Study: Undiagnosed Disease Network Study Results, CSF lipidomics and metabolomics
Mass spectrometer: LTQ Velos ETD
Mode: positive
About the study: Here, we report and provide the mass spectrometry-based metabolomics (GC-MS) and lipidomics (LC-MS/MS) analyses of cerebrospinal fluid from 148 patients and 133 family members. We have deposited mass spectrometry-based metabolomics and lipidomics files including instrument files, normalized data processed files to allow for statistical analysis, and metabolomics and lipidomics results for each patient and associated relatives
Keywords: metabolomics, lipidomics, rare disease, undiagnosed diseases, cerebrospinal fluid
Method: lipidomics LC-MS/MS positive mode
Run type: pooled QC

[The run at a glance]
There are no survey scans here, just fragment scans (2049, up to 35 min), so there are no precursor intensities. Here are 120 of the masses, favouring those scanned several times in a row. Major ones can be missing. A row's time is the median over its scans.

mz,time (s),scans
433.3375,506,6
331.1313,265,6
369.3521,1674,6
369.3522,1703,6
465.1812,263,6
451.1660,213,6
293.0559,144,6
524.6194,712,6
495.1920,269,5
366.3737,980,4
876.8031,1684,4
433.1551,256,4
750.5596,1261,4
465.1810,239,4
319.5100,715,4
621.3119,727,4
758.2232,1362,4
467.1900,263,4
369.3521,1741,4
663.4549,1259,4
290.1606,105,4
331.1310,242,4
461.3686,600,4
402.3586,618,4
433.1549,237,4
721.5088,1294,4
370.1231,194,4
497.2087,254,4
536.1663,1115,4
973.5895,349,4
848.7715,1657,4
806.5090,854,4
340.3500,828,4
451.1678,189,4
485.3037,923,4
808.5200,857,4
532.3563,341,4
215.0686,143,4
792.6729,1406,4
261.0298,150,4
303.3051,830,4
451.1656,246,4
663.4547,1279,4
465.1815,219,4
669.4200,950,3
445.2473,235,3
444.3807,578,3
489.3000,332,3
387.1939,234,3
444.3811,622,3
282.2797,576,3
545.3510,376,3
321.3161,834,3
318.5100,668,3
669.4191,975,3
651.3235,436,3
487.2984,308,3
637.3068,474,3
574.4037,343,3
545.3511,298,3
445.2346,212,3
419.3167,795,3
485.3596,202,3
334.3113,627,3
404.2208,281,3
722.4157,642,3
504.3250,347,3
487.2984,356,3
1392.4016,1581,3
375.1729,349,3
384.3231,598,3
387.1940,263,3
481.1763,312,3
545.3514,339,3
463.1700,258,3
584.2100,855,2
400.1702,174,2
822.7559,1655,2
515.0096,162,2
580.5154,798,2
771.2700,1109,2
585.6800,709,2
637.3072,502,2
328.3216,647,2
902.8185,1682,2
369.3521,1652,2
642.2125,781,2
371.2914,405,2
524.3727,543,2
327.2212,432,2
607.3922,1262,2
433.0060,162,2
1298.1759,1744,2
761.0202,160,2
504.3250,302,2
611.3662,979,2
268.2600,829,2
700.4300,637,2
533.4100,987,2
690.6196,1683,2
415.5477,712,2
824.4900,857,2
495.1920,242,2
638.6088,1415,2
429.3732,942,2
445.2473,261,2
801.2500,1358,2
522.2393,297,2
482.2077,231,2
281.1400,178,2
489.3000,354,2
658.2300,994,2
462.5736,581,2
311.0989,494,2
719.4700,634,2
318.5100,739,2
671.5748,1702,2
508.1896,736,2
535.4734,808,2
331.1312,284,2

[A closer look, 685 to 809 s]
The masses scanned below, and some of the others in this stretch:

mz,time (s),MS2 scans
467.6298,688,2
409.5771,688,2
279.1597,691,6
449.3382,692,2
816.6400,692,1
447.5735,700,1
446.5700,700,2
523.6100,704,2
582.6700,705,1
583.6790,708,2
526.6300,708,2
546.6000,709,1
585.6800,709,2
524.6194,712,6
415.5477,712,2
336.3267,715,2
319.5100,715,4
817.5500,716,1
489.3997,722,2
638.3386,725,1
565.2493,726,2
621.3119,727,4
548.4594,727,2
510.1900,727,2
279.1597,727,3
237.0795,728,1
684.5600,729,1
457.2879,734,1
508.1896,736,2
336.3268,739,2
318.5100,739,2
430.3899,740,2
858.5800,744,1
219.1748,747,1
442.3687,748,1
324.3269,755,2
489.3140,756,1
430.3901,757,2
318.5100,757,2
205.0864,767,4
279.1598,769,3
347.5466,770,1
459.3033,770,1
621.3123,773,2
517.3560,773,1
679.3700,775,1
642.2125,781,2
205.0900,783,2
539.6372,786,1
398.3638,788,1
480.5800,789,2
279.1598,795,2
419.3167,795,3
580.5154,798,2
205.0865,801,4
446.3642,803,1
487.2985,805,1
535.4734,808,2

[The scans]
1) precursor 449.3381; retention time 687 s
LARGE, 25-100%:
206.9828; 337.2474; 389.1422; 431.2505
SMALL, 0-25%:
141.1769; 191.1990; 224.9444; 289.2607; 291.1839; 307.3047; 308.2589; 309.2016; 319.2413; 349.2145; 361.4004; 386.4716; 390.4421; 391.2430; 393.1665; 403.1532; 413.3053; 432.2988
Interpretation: Ion formula probably C26H45N2O4+. This scan alone may not settle the call.

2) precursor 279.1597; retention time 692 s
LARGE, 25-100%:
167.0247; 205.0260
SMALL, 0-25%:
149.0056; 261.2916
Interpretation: Ion formula C16H23O4+; adduct and structure open. This scan alone may not settle the call. Much of the strong signal is not assigned to this ion.

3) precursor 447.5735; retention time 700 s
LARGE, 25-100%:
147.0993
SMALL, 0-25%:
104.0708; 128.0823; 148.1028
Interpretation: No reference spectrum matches. Formula: undetermined. Fragments with one fitting formula: 128.0823 C5H10N3O+, 104.0708 C4H10NO2+.

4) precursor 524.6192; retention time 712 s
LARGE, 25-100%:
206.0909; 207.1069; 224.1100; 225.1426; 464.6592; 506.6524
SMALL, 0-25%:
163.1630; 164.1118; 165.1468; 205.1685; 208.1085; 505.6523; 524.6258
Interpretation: Reads as inorganic or metal-containing ion. This scan alone may not settle the call. (p = 0.78)

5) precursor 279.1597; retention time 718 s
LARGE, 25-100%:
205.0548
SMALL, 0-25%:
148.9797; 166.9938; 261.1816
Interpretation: Ion formula C16H23O4+; adduct and structure open. This scan alone may not settle the call. Much of the strong signal is not assigned to this ion.

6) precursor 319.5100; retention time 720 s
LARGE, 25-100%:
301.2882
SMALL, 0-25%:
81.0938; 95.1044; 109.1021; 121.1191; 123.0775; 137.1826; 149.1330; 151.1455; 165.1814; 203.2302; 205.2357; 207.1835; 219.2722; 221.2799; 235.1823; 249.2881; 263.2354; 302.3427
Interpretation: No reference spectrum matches. Formula: undetermined. Fragments with one fitting formula: 109.1021 C8H13+.

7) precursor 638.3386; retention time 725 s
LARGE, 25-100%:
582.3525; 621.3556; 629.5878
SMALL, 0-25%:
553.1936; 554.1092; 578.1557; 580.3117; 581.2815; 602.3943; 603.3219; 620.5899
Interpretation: Ion formula probably C33H54NO7P2+. Another ion of the same compound would help confirm this.

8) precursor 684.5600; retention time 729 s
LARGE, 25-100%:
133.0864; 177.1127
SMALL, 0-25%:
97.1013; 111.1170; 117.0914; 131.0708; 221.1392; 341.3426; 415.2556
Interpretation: [M+NH4]+ of C36H74O10; a weak lead is CCCCCCCCCCCCCCCCCCOCCOCCOCCOCCOCCOCCOCCOCCOCCO or something close to it. (p = 0.61).
Assigned peaks: m/z 415.2556 C18H39O10+ | m/z 341.3426 C22H45O2+ | m/z 131.0708 C6H11O3+ | m/z 117.0914 C6H13O2+ | m/z 111.1170 C8H15+ | m/z 97.1013 C7H13+

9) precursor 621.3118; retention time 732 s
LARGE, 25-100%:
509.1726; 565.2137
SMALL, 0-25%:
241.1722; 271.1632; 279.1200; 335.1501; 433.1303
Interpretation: Ion formula C33H51O7P2+; adduct and structure open. This scan alone may not settle the call. Much of the strong signal is not assigned to this ion.

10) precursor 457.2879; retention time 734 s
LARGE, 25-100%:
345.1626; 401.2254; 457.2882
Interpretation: C28H42O3P+; most likely C28H41O3P as [M+H]+. No structure assigned. (p = 0.71).
Assigned peaks: m/z 457.2882 precursor | m/z 401.2254 C24H34O3P+ (C4H8 lost) | m/z 345.1626 C20H26O3P+
Chance of each structure for C28H41O3P [M+H]+: CC(C)(C)c1cc(C(C)(C)C)c2op(O)oc3c(C(C)(C)C)cc(C(C)(C)C)cc3c2c1: 27% | not listed: 73%

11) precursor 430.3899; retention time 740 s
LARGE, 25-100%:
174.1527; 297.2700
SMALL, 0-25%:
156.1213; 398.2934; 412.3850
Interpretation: Ion formula C25H52NO4+; adduct and structure open. This scan alone may not settle the call.

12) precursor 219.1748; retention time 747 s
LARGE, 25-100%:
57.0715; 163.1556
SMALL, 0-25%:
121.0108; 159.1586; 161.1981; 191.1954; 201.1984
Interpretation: Ion formula C15H23O+; adduct and structure open. This scan alone may not settle the call.

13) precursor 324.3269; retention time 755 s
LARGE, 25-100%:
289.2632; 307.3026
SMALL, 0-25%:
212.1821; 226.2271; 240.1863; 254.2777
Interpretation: Ion formula C21H42NO+; adduct and structure open. This scan alone may not settle the call.

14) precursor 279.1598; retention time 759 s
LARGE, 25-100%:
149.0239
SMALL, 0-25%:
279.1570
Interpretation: [M+H]+ of C16H22O4; a weak lead is Dibutyl phthalate, CCCCOC(=O)c1ccccc1C(=O)OCCCC or something close to it. (p = 0.52).
Assigned peaks: m/z 279.1570 precursor | m/z 149.0239 C8H5O3+

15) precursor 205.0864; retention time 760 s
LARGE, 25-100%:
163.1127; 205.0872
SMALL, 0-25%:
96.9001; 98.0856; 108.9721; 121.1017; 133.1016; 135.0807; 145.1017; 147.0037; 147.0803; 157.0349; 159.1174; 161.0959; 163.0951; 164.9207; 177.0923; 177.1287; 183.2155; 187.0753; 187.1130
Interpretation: Ion formula probably C12H13O3+.

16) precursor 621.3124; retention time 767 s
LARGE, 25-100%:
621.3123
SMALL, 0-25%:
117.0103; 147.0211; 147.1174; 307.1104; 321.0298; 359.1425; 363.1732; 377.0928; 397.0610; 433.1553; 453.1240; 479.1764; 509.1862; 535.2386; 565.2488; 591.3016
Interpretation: C33H51O7P2+; most likely C33H50O7P2 as [M+H]+. No structure assigned. This scan alone may not settle the call. (p = 0.89).
Assigned peaks: m/z 621.3123 precursor | m/z 591.3016 C32H49O6P2+ (CH2O lost) | m/z 565.2488 C29H43O7P2+ (C4H8 lost) | m/z 535.2386 C28H41O6P2+ (C5H10O lost) | m/z 509.1862 C25H35O7P2+ | m/z 479.1764 C24H33O6P2+ | m/z 453.1240 C21H27O7P2+ | m/z 433.1553 C19H31O7P2+ | m/z 397.0610 C17H19O7P2+ | m/z 377.0928 C15H23O7P2+ | m/z 363.1732 C20H28O4P+ | m/z 359.1425 C20H24O4P+ | m/z 321.0298 C11H15O7P2+ | m/z 307.1104 C16H20O4P+ | m/z 147.1174 C11H15+ | m/z 147.0211 C5H8O3P+
Chance of each structure for C33H50O7P2 [M+H]+: CC(C)(C)c1ccc(OP2OCC3(CO2)COP(=O)(Oc2ccc(C(C)(C)C)cc2C(C)(C)C)OC3)c(C(C)(C)C)c1: 29% | CC(C)(C)c1ccc(OP2(=O)OCC3(CO2)COP(=O)(c2ccc(C(C)(C)C)cc2C(C)(C)C)OC3)c(C(C)(C)C)c1 (in silico): 3% | not listed: 68%

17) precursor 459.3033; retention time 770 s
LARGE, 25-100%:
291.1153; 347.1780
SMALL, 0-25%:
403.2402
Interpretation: Ion formula probably C28H44O3P+. (p = 0.78).
Assigned peaks: m/z 403.2402 C24H36O3P+ (C4H8 lost) | m/z 347.1780 C20H28O3P+ | m/z 291.1153 C16H20O3P+
Chance of each structure for C28H43O3P [M+H]+: bis(2,4-ditert-butylphenyl) hydrogen phosphite, CC(C)(C)c1ccc(OP(O)Oc2ccc(C(C)(C)C)cc2C(C)(C)C)c(C(C)(C)C)c1: 45% | not listed: 55%

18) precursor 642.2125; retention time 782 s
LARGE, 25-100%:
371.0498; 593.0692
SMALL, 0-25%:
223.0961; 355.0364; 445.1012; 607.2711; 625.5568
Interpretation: Reads as siloxane background ion. This scan alone may not settle the call. (p = 0.93)

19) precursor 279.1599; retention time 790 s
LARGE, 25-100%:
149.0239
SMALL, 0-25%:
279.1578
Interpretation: [M+H]+ of C16H22O4; a weak lead is Dibutyl phthalate, CCCCOC(=O)c1ccccc1C(=O)OCCCC or something close to it. (p = 0.52).
Assigned peaks: m/z 279.1578 precursor | m/z 149.0239 C8H5O3+

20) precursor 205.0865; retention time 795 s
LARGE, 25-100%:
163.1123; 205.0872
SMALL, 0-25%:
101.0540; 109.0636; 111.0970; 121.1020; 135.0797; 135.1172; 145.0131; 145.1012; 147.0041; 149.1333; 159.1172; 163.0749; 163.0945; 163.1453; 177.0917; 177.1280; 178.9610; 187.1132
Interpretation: Ion formula probably C12H13O3+. This scan alone may not settle the call.

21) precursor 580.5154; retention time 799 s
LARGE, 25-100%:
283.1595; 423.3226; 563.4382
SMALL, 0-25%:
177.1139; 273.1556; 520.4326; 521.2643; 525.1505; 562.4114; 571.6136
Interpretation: Ion formula probably C32H70NO7+. This scan alone may not settle the call.

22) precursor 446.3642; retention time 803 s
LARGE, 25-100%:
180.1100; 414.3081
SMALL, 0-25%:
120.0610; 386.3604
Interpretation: Ion formula probably C28H48NO3+. Much of the strong signal is not assigned to this ion.

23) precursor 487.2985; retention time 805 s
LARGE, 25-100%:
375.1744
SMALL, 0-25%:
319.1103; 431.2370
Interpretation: Ion formula C29H44O4P+; adduct and structure open.

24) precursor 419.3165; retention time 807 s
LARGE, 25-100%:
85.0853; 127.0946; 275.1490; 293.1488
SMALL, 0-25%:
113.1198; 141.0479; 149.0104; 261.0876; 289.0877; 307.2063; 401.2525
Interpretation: Ion formula C26H43O4+; adduct and structure open. This scan alone may not settle the call. Much of the strong signal is not assigned to this ion.

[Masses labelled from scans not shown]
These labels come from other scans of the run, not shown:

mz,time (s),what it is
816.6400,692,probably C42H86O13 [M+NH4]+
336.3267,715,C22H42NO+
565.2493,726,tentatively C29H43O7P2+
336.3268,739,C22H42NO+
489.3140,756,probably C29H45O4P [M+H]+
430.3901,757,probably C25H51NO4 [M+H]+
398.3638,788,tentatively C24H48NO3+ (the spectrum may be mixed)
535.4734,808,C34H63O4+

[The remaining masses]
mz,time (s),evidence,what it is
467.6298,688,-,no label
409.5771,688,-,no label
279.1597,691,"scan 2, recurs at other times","probably C16H23O4+ (the spectrum may be mixed) (perhaps background, or a peak's tail)"
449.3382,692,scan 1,tentatively C26H45N2O4+
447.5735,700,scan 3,no label
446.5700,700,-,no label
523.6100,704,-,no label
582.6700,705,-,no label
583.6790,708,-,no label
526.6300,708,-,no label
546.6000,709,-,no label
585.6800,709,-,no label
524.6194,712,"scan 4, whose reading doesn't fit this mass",no label
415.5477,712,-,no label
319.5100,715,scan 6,no label
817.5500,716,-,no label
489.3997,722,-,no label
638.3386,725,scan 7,tentatively C33H54NO7P2+
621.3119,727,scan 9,probably C33H51O7P2+ (the spectrum may be mixed)
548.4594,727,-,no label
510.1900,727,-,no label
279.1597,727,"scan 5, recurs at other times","probably C16H23O4+ (the spectrum may be mixed) (perhaps background, or a peak's tail)"
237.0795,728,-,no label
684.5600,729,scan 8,"tentatively CCCCCCCCCCCCCCCCCCOCCOCCOCCOCCOCCOCCOCCOCCOCCO or an isomer, C36H74O10 [M+NH4]+, usually a lab contaminant"
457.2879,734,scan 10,probably C28H41O3P [M+H]+
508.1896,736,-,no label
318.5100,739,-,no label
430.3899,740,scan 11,probably C25H52NO4+
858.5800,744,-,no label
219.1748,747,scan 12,probably C15H23O+
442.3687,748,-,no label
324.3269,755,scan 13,probably C21H42NO+
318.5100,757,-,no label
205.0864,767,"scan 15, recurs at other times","tentatively C12H13O3+ (perhaps background, or a peak's tail)"
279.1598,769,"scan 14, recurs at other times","tentatively Dibutyl phthalate or an isomer, C16H22O4 [M+H]+, usually a lab contaminant (perhaps background, or a peak's tail)"
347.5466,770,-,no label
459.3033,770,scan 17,tentatively C28H44O3P+
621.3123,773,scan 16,probably C33H50O7P2 [M+H]+
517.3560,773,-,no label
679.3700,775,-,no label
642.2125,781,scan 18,probably a siloxane background ion
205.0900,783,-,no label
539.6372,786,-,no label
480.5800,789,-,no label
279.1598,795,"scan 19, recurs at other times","tentatively Dibutyl phthalate or an isomer, C16H22O4 [M+H]+, usually a lab contaminant (perhaps background, or a peak's tail)"
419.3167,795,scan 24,probably C26H43O4+ (the spectrum may be mixed)
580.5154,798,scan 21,tentatively C32H70NO7+
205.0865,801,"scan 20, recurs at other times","tentatively C12H13O3+ (perhaps background, or a peak's tail)"
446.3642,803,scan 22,tentatively C28H48NO3+ (the spectrum may be mixed)
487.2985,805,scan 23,probably C29H44O4P+